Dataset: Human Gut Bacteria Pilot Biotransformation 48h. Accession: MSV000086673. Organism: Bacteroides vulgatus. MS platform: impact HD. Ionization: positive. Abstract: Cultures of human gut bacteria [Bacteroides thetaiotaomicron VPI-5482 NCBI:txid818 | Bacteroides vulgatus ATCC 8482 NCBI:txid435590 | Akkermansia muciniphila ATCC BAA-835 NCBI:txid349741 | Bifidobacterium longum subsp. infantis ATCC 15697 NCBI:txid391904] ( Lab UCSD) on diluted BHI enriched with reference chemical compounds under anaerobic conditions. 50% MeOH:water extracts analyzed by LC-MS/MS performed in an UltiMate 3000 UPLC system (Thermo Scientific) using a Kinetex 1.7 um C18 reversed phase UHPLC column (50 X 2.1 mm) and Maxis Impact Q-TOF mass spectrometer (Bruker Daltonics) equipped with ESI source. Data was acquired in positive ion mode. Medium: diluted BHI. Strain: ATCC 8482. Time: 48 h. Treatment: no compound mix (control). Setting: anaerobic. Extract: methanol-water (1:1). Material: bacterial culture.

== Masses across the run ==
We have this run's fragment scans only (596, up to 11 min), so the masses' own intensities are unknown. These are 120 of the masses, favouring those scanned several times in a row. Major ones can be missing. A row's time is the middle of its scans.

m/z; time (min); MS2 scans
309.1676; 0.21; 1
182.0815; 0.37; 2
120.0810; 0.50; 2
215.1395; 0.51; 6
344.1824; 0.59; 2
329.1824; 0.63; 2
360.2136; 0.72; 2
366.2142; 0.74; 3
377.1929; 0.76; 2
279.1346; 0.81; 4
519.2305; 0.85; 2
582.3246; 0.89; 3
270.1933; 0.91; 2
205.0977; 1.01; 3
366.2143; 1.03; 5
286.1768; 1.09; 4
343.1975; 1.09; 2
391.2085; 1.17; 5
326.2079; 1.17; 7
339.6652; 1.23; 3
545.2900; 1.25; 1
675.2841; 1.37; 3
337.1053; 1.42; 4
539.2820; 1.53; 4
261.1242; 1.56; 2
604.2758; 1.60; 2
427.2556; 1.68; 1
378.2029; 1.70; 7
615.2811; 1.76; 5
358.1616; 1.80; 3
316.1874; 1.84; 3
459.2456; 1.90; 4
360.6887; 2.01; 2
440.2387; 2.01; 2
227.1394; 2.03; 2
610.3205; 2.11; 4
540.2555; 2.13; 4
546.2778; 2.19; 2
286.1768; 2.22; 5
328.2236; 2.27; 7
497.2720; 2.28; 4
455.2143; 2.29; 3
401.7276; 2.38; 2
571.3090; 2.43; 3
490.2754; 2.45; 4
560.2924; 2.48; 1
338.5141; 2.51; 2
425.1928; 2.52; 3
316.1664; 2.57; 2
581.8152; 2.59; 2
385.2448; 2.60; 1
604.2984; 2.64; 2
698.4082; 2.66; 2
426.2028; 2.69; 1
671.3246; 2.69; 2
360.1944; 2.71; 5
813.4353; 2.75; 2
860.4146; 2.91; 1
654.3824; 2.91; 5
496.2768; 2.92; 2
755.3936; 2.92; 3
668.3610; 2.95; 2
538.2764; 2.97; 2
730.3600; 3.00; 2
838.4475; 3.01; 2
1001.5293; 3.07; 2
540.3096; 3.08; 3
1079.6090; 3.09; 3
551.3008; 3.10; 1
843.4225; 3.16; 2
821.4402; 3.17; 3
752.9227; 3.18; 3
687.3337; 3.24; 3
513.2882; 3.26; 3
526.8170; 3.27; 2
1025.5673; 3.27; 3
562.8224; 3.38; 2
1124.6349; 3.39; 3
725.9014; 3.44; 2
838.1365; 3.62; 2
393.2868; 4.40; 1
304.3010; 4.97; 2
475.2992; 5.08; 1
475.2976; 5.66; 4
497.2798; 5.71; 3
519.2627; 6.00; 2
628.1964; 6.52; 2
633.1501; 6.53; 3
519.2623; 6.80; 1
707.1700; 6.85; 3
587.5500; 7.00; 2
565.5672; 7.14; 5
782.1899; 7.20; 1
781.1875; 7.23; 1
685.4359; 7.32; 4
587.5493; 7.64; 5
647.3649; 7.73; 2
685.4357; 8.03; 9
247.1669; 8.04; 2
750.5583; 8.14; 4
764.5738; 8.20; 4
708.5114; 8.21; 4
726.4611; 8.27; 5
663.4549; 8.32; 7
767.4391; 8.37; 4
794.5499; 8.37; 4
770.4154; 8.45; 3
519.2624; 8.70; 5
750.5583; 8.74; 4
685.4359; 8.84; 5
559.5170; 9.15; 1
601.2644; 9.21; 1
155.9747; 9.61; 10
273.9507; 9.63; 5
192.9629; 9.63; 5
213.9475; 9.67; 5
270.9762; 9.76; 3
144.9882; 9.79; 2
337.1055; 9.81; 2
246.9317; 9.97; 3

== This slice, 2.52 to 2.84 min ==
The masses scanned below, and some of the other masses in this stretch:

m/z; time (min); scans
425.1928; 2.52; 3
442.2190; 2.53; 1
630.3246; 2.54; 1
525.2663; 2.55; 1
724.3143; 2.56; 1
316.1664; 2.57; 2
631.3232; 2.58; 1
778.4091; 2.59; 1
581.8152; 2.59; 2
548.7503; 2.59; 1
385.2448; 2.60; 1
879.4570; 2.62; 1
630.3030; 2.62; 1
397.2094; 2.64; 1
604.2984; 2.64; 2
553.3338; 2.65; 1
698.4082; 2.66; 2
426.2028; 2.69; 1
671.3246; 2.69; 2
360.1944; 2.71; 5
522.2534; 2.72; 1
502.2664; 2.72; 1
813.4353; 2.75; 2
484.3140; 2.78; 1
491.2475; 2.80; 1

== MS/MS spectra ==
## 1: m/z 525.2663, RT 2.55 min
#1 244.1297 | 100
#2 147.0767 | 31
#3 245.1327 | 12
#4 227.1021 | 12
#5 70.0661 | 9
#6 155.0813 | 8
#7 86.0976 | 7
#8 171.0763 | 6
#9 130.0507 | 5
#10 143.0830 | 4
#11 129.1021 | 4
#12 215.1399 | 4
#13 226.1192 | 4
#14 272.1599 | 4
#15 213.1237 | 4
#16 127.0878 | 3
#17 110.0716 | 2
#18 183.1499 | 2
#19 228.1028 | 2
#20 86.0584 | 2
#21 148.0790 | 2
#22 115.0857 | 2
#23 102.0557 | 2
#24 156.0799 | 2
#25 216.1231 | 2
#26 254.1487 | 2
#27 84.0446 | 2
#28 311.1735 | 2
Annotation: Ion formula probably C23H37N6O8+. Confidence 0.77.
Peak formulas, by exact mass: m/z 70.0661 C4H8N+ | m/z 130.0507 C5H8NO3+ | m/z 147.0767 C5H11N2O3+ | m/z 155.0813 C7H11N2O2+ | m/z 171.0763 C7H11N2O3+ | m/z 244.1297 C10H18N3O4+

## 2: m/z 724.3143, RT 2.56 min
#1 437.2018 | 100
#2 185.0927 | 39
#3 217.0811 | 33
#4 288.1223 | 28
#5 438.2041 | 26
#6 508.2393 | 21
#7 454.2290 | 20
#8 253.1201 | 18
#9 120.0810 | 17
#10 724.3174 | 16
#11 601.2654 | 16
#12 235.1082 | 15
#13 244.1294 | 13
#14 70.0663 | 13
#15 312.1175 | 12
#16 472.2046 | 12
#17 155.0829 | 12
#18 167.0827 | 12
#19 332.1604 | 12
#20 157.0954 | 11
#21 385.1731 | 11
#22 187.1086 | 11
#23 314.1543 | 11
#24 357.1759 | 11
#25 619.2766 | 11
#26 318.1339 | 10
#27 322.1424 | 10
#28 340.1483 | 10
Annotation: C31H46N7O13+; most likely C31H45N7O13 as [M+H]+. No structure assigned. Confidence 0.87.
Possible structures for C31H45N7O13 [M+H]+ (probability): CC(NC(=O)C(CCC(=O)O)NC(=O)C(N)CO)C(=O)N1CCCC1C(=O)NC(CO)C(=O)NC(Cc1ccccc1)C(=O)NC(CO)C(=O)O (in silico) (0.16) | CC(NC(=O)C(CO)NC(=O)C(N)CCC(=O)O)C(=O)N1CCCC1C(=O)NC(CO)C(=O)NC(Cc1ccccc1)C(=O)NC(CO)C(=O)O (in silico) (0.04) | something else (0.80)
Peak formulas, by exact mass: m/z 120.0810 C8H10N+ | m/z 167.0827 C8H11N2O2+ | m/z 185.0927 C8H13N2O3+ | m/z 187.1086 C8H15N2O3+ | m/z 217.0811 C6H11N5O4+• | m/z 235.1082 C12H15N2O3+ | m/z 244.1294 C10H18N3O4+ | m/z 253.1201 C13H13N6+ | m/z 288.1223 C14H16N4O3+• | m/z 314.1543 C22H20NO+ | m/z 318.1339 C17H20NO5+ | m/z 322.1424 C16H16N7O+ | m/z 332.1604 C17H22N3O4+ | m/z 357.1759 C14H29O10+ | m/z 385.1731 C16H25N4O7+ | m/z 437.2018 C19H33O11+ | m/z 508.2393 C22H38NO12+ | m/z 724.3174 C31H46N7O13+ precursor

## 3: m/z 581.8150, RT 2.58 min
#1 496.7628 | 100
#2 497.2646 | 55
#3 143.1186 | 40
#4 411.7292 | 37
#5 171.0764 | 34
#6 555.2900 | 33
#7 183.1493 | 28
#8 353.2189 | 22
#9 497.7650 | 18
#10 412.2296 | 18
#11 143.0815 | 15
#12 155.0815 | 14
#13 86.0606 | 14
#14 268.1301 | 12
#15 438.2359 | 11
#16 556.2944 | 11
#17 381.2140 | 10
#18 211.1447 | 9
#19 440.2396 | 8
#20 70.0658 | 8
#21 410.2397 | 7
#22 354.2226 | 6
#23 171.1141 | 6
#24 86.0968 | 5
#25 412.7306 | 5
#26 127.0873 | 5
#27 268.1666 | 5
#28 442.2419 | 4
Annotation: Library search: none. Formula: undetermined. By mass alone: 171.0764 C7H11N2O3+, 155.0815 C7H11N2O2+, 143.1186 C7H15N2O+, 143.0815 C6H11N2O2+, 86.0968 C5H12N+, 86.0606 C4H8NO+.

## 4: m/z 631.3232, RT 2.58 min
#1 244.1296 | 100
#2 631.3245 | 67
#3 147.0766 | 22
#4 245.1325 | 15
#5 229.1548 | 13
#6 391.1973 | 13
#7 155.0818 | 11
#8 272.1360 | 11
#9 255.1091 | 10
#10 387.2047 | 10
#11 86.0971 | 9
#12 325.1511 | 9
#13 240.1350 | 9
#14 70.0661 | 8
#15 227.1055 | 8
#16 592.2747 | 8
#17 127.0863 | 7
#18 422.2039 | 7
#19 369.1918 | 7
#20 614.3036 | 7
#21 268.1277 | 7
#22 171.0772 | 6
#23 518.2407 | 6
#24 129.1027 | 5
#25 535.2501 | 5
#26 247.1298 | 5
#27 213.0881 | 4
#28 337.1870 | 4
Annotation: C26H47N8O8S+; most likely C26H46N8O8S as [M+H]+. No structure assigned. A better scan would help confirm this. Confidence 0.81.
Peak formulas, by exact mass: m/z 70.0661 C4H8N+ | m/z 86.0971 C5H12N+ | m/z 127.0863 C6H11N2O+ | m/z 129.1027 C6H13N2O+ | m/z 147.0766 C5H11N2O3+ | m/z 155.0818 C7H11N2O2+ | m/z 171.0772 C7H11N2O3+ | m/z 229.1548 C11H21N2O3+ | m/z 240.1350 C11H18N3O3+ | m/z 244.1296 C10H18N3O4+ | m/z 255.1091 C10H15N4O4+ | m/z 272.1360 C10H18N5O4+ | m/z 325.1511 C14H21N4O5+ | m/z 518.2407 C20H36N7O7S+ | m/z 631.3245 C26H47N8O8S+ precursor

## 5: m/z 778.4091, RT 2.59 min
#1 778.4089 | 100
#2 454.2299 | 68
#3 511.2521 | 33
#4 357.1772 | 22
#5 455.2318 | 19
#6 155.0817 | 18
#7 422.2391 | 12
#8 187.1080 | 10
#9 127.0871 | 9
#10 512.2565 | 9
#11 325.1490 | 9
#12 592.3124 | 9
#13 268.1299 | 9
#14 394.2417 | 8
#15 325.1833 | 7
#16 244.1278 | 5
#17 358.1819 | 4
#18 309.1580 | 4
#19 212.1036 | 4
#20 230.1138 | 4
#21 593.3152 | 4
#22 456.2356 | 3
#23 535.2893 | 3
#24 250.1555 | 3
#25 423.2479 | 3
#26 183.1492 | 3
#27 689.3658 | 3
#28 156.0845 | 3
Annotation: C35H56N9O11+; most likely C35H55N9O11 as [M+H]+. No structure assigned. Confidence 0.70.
Possible structures for C35H55N9O11 [M+H]+ (probability): CC(C)CC(NC(=O)C1CCCN1C(=O)CN)C(=O)NCC(=O)N1CCCC1C(=O)N1CC(O)CC1C(=O)NCC(=O)N1CCCC1C(=O)NC(C)C(=O)O (in silico) (0.11) | something else (0.89)
Peak formulas, by exact mass: m/z 127.0871 C6H11N2O+ | m/z 155.0817 C7H11N2O2+ | m/z 183.1492 C10H19N2O+ | m/z 187.1080 C8H15N2O3+ | m/z 212.1036 C9H14N3O3+ | m/z 230.1138 C9H16N3O4+ | m/z 250.1555 C13H20N3O2+ | m/z 268.1299 C12H18N3O4+ | m/z 309.1580 C15H17N8+ | m/z 325.1490 C13H25O9+ | m/z 325.1833 C10H25N6O6+ | m/z 394.2417 C14H32N7O6+ | m/z 423.2479 C18H31N8O4+ | m/z 511.2521 C22H35N6O8+ | m/z 535.2893 C25H39N6O7+ | m/z 778.4089 C35H56N9O11+ precursor

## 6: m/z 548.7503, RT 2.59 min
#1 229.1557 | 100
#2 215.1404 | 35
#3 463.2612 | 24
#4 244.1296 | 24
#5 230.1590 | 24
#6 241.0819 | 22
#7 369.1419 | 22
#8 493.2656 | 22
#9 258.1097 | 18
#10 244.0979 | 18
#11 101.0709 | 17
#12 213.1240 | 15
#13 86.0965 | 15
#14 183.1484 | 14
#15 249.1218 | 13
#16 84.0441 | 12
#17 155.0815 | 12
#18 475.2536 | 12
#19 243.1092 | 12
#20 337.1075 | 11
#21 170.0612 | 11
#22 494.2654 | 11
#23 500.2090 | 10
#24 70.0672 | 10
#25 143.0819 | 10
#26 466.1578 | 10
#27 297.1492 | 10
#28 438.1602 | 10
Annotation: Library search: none. Formula: undetermined. By mass alone: 155.0815 C7H11N2O2+, 143.0819 C6H11N2O2+, 101.0709 C4H9N2O+, 86.0965 C5H12N+, 84.0441 C4H6NO+.

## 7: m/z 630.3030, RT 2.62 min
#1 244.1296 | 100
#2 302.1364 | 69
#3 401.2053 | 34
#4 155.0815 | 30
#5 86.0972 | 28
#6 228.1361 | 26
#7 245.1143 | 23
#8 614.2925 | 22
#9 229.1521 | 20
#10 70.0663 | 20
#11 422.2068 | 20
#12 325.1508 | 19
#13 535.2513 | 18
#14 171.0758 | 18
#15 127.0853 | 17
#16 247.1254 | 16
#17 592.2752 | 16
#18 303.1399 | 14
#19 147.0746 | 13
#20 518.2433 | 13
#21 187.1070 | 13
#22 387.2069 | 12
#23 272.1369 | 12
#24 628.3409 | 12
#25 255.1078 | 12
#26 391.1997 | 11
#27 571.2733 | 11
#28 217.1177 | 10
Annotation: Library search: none. Formula: undetermined. By mass alone: 155.0815 C7H11N2O2+.

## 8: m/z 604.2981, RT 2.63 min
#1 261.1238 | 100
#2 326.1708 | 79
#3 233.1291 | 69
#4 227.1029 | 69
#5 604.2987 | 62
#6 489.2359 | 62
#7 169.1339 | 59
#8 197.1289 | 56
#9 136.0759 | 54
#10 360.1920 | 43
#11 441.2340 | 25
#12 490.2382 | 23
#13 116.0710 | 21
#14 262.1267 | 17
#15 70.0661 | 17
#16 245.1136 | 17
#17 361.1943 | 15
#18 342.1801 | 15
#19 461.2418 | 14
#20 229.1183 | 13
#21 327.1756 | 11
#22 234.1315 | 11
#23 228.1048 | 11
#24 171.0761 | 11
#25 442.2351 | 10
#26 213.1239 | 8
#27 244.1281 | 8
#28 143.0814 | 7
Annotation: [M+H]+ of C29H41N5O9; probably beta-casochemotide-1, CC(C)C(NC(=O)C1CCCN1C(=O)C(N)Cc1ccc(O)cc1)C(=O)NC(CCC(=O)O)C(=O)N1CCCC1C(=O)O or a near isomer. Confidence 0.73. Class: Polypeptides.
Peak formulas, by exact mass: m/z 70.0661 C4H8N+ | m/z 116.0710 C5H10NO2+ | m/z 136.0759 C8H10NO+ | m/z 143.0814 C6H11N2O2+ | m/z 169.1339 C9H17N2O+ | m/z 171.0761 C7H11N2O3+ | m/z 197.1289 C10H17N2O2+ | m/z 213.1239 C10H17N2O3+ | m/z 227.1029 C10H15N2O4+ | m/z 229.1183 C10H17N2O4+ | m/z 233.1291 C13H17N2O2+ | m/z 245.1136 C10H17N2O5+ | m/z 261.1238 C14H17N2O3+ | m/z 326.1708 C15H24N3O5+ | m/z 342.1801 C16H26N2O6+• | m/z 360.1920 C19H26N3O4+ | m/z 441.2340 C20H33N4O7+ | m/z 489.2359 C24H33N4O7+ | m/z 604.2987 C29H42N5O9+ precursor

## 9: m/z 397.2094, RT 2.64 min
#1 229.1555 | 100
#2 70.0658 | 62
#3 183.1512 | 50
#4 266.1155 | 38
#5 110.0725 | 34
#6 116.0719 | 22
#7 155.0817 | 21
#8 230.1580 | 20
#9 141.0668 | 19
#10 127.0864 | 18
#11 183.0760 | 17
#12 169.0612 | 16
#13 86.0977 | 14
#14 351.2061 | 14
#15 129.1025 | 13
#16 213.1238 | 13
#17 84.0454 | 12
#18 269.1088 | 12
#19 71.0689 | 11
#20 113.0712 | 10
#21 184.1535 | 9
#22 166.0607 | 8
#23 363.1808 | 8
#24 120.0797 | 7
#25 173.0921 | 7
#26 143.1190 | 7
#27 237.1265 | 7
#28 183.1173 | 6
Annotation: C18H29N4O6+; most likely C18H28N4O6 as [M+H]+. No structure assigned. Confidence 0.91.
Possible structures for C18H28N4O6 [M+H]+ (probability): CCC(C)C(NC(=O)C1CCCN1C(=O)CNC(=O)C1CCC(=O)N1)C(=O)O (in silico) (0.12) | CC(C)CC(NC(=O)C1CCCN1C(=O)CNC(=O)C1CCC(=O)N1)C(=O)O (in silico) (0.06) | something else (0.82)
Peak formulas, by exact mass: m/z 70.0658 C4H8N+ | m/z 84.0454 C4H6NO+ | m/z 113.0712 C5H9N2O+ | m/z 127.0864 C6H11N2O+ | m/z 129.1025 C6H13N2O+ | m/z 141.0668 C6H9N2O2+ | m/z 143.1190 C7H15N2O+ | m/z 155.0817 C7H11N2O2+ | m/z 166.0607 C7H8N3O2+ | m/z 169.0612 C7H9N2O3+ | m/z 173.0921 C7H13N2O3+ | m/z 183.0760 C8H11N2O3+ | m/z 183.1173 C14H15+ | m/z 213.1238 C10H17N2O3+ | m/z 229.1555 C11H21N2O3+ | m/z 266.1155 C14H18O5+•

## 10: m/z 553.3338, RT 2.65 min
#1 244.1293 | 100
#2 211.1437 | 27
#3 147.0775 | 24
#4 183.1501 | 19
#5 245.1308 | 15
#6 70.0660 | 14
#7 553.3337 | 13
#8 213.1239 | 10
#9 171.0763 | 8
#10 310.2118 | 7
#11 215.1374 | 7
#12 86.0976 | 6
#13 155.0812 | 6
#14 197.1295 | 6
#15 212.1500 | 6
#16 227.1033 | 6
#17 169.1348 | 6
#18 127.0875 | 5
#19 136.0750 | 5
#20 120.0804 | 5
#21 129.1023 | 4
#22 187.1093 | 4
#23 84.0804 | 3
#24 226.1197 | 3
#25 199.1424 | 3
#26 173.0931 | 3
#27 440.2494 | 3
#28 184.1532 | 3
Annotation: [M+H]+ of C26H44N6O7; a weak lead is CC(C)CC(N)C(=O)N1CCCC1C(=O)NC(C(=O)N1CCCC1C(=O)NC(CCC(N)=O)C(=O)O)C(C)C or something close to it. Confidence 0.51.
Possible structures for C26H44N6O7 [M+H]+ (probability): CC(C)CC(N)C(=O)N1CCCC1C(=O)NC(C(=O)N1CCCC1C(=O)NC(CCC(N)=O)C(=O)O)C(C)C (0.26) | CCC(C)C(N)C(=O)N1CCCC1C(=O)NC(C(=O)N1CCCC1C(=O)NC(CCC(N)=O)C(=O)O)C(C)C (in silico) (0.04) | something else (0.70)
Peak formulas, by exact mass: m/z 70.0660 C4H8N+ | m/z 86.0976 C5H12N+ | m/z 120.0804 C8H10N+ | m/z 127.0875 C6H11N2O+ | m/z 129.1023 C6H13N2O+ | m/z 147.0775 C5H11N2O3+ | m/z 155.0812 C7H11N2O2+ | m/z 169.1348 C9H17N2O+ | m/z 171.0763 C7H11N2O3+ | m/z 183.1501 C10H19N2O+ | m/z 197.1295 C10H17N2O2+ | m/z 211.1437 C11H19N2O2+ | m/z 213.1239 C10H17N2O3+ | m/z 227.1033 C10H15N2O4+ | m/z 244.1293 C10H18N3O4+ | m/z 553.3337 C26H45N6O7+ precursor

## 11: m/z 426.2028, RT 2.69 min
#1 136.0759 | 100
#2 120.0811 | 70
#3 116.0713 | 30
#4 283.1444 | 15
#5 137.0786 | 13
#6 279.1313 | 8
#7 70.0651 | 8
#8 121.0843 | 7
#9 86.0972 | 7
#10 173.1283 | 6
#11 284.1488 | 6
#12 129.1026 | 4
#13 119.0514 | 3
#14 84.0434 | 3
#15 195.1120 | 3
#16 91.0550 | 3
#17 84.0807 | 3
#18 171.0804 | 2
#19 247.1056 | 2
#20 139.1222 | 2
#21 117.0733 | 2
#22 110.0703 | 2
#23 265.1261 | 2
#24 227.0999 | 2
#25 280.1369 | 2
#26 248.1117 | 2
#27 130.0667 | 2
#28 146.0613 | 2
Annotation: [M+H]+ of C23H27N3O5; probably Phe-Tyr-Pro, NC(Cc1ccccc1)C(=O)NC(Cc1ccc(O)cc1)C(=O)N1CCCC1C(=O)O or a near isomer. Confidence 0.73. Class: Carboxylic acids and derivatives.
Peak formulas, by exact mass: m/z 70.0651 C4H8N+ | m/z 86.0972 C5H12N+ | m/z 116.0713 C5H10NO2+ | m/z 120.0811 C8H10N+ | m/z 129.1026 C6H13N2O+ | m/z 136.0759 C8H10NO+ | m/z 173.1283 C8H17N2O2+ | m/z 283.1444 C17H19N2O2+

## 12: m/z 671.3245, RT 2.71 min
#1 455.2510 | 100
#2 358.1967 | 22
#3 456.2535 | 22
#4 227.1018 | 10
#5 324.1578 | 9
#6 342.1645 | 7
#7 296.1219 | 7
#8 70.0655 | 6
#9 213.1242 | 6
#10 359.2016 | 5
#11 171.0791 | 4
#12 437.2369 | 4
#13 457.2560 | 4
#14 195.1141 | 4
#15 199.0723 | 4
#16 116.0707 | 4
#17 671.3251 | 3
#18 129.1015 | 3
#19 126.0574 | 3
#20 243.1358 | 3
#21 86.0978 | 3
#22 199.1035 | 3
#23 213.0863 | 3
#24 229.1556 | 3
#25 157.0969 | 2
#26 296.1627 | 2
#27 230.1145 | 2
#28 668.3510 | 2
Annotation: C29H47N6O12+; most likely C29H46N6O12 as [M+H]+. No structure assigned. Confidence 0.95. Class: Polypeptides.
Peak formulas, by exact mass: m/z 70.0655 C4H8N+ | m/z 213.1242 C10H17N2O3+ | m/z 227.1018 C8H13N5O3+• | m/z 437.2369 C16H33N6O8+ | m/z 671.3251 C29H47N6O12+ precursor

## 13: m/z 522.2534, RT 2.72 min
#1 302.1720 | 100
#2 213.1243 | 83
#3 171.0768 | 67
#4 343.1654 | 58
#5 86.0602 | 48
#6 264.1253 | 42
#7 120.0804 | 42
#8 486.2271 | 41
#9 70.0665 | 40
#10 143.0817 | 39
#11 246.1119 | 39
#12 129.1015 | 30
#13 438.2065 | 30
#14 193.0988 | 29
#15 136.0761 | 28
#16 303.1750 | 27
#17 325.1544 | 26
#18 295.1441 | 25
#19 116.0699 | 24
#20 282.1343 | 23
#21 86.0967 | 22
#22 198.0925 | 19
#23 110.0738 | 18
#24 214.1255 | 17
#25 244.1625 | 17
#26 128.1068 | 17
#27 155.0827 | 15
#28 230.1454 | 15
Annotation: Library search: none. Formula: undetermined. By mass alone: 171.0768 C7H11N2O3+, 143.0817 C6H11N2O2+, 136.0761 C8H10NO+, 128.1068 C7H14NO+, 86.0967 C5H12N+, 86.0602 C4H8NO+. Possible markers: 136.0761 (tyrosine immonium), 86.0967 (leucine or isoleucine immonium).

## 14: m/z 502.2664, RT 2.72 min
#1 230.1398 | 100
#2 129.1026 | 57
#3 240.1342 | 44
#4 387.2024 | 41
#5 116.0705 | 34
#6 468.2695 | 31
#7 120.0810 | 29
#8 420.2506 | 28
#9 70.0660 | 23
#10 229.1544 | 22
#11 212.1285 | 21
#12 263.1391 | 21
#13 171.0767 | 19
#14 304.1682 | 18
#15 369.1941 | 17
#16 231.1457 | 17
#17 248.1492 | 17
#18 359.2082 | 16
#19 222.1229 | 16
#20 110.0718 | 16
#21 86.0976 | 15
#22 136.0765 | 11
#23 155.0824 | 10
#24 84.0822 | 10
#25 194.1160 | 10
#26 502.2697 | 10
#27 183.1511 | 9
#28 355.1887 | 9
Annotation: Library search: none. Formula: undetermined. By mass alone: 171.0767 C7H11N2O3+, 129.1026 C6H13N2O+, 120.0810 C8H10N+, 116.0705 C5H10NO2+, 110.0718 C5H8N3+. Possible markers: 120.0810 (phenylalanine immonium), 110.0718 (histidine immonium).

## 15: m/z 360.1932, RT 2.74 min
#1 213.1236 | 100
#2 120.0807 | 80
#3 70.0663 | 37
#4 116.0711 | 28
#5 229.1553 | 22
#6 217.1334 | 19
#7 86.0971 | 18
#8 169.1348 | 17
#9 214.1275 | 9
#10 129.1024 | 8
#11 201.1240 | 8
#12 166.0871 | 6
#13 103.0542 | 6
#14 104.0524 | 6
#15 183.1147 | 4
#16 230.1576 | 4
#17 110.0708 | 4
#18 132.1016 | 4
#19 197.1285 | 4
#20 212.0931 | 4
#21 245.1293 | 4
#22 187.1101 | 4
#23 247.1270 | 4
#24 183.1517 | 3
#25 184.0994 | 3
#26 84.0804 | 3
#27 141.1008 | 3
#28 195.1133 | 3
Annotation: [M+H]+ of C19H25N3O4; probably Phe-Pro-Pro, NC(Cc1ccccc1)C(=O)N1CCCC1C(=O)N1CCCC1C(=O)O or a near isomer. Confidence 0.75.
Peak formulas, by exact mass: m/z 86.0971 C5H12N+ | m/z 103.0542 C8H7+ | m/z 110.0708 C5H8N3+ | m/z 116.0711 C5H10NO2+ | m/z 120.0807 C8H10N+ | m/z 129.1024 C6H13N2O+ | m/z 132.1016 C6H14NO2+ | m/z 166.0871 C9H12NO2+ | m/z 169.1348 C9H17N2O+ | m/z 201.1240 C9H17N2O3+ | m/z 213.1236 C10H17N2O3+ | m/z 217.1334 C13H17N2O+ | m/z 229.1553 C11H21N2O3+

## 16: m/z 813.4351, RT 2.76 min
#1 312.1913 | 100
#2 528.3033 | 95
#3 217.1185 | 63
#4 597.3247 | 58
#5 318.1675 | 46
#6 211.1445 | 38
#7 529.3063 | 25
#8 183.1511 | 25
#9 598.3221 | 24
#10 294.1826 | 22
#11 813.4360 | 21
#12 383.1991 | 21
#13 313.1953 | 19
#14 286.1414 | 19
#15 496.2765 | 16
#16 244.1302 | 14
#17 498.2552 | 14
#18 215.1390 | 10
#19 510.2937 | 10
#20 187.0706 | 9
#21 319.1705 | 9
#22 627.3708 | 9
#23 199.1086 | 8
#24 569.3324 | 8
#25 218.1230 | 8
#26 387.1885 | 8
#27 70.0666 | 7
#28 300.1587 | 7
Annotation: C36H61N8O13+; most likely C36H60N8O13 as [M+H]+. No structure assigned. Confidence 0.81.
Peak formulas, by exact mass: m/z 199.1086 C9H15N2O3+ | m/z 211.1445 C11H19N2O2+ | m/z 215.1390 C10H19N2O3+ | m/z 217.1185 C9H17N2O4+ | m/z 286.1414 C13H16N7O+ | m/z 294.1826 C15H24N3O3+ | m/z 383.1991 C23H23N6+ | m/z 510.2937 C24H40N5O7+ | m/z 569.3324 C30H49O10+ | m/z 813.4360 C36H61N8O13+ precursor

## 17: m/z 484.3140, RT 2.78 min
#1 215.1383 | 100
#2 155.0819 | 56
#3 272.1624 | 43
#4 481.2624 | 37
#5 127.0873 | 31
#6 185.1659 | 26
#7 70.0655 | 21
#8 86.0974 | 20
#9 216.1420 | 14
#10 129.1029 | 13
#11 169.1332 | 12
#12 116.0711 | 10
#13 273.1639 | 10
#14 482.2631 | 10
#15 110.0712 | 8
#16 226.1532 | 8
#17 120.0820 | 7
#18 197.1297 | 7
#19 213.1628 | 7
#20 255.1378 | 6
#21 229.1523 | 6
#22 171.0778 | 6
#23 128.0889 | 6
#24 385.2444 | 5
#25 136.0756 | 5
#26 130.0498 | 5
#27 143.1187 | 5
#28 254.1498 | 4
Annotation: C23H42N5O6+; most likely C23H41N5O6 as [M+H]+. No structure assigned. Confidence 0.95. Class: Polypeptides.
Possible structures for C23H41N5O6 [M+H]+ (probability): CC(C)CC(NC(=O)C(N)C(C)C)C(=O)NCC(=O)N1CCCC1C(=O)NC(C(=O)O)C(C)C (0.47) | CCC(C)C(NC(=O)C(N)C(C)C)C(=O)NCC(=O)N1CCCC1C(=O)NC(C(=O)O)C(C)C (in silico) (0.04) | CCC(C)C(N)C(=O)NC(C(=O)NCC(=O)N1CCCC1C(=O)NC(C(=O)O)C(C)C)C(C)C (in silico) (0.04) | something else (0.45)
Peak formulas, by exact mass: m/z 70.0655 C4H8N+ | m/z 86.0974 C5H12N+ | m/z 110.0712 C5H8N3+ | m/z 116.0711 C5H10NO2+ | m/z 127.0873 C6H11N2O+ | m/z 129.1029 C6H13N2O+ | m/z 130.0498 C5H8NO3+ | m/z 136.0756 C8H10NO+ | m/z 143.1187 C7H15N2O+ | m/z 155.0819 C7H11N2O2+ | m/z 169.1332 C9H17N2O+ | m/z 185.1659 C10H21N2O+ | m/z 197.1297 C10H17N2O2+ | m/z 254.1498 C12H20N3O3+ | m/z 255.1378 C17H19O2+ | m/z 385.2444 C18H33N4O5+ loss of C5H9NO

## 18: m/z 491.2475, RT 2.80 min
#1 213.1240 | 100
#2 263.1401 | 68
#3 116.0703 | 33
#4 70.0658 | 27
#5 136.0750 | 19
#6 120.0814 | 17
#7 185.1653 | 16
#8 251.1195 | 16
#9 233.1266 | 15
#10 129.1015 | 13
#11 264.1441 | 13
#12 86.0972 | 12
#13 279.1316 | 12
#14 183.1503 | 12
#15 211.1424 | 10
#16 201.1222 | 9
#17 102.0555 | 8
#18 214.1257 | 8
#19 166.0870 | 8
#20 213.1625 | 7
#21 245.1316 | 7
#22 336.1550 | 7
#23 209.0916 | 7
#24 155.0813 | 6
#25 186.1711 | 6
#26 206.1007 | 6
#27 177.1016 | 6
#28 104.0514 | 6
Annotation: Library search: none. Formula: undetermined. By mass alone: 166.0870 C9H12NO2+, 155.0813 C7H11N2O2+, 120.0814 C8H10N+, 116.0703 C5H10NO2+, 102.0555 C4H8NO2+. Possible markers: 120.0814 (phenylalanine immonium).

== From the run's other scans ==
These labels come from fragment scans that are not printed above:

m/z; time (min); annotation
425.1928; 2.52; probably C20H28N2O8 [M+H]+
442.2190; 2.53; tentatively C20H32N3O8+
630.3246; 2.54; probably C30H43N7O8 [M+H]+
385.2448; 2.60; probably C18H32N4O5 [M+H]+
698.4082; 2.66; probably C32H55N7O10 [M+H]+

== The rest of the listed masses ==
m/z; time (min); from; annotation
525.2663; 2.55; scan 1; tentatively C23H37N6O8+
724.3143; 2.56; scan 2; probably C31H45N7O13 [M+H]+
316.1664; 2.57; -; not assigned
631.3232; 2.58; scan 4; probably C26H46N8O8S [M+H]+
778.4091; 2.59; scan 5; probably C35H55N9O11 [M+H]+
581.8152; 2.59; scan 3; not assigned
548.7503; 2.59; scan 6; not assigned
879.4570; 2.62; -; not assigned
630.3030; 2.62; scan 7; not assigned
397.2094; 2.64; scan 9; probably C18H28N4O6 [M+H]+
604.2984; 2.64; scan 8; likely beta-casochemotide-1 or an isomer, C29H41N5O9 [M+H]+
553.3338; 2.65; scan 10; tentatively CC(C)CC(N)C(=O)N1CCCC1C(=O)NC(C(=O)N1CCCC1C(=O)NC(CCC(N)=O)C(=O)O)C(C)C or an isomer, C26H44N6O7 [M+H]+
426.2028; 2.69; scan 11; likely Phe-Tyr-Pro or an isomer, C23H27N3O5 [M+H]+
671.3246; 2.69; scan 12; probably C29H46N6O12 [M+H]+
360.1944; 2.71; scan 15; likely Phe-Pro-Pro or an isomer, C19H25N3O4 [M+H]+
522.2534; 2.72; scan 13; not assigned
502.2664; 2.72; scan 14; not assigned
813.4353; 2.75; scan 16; probably C36H60N8O13 [M+H]+
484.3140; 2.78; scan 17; probably C23H41N5O6 [M+H]+
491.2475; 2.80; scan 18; not assigned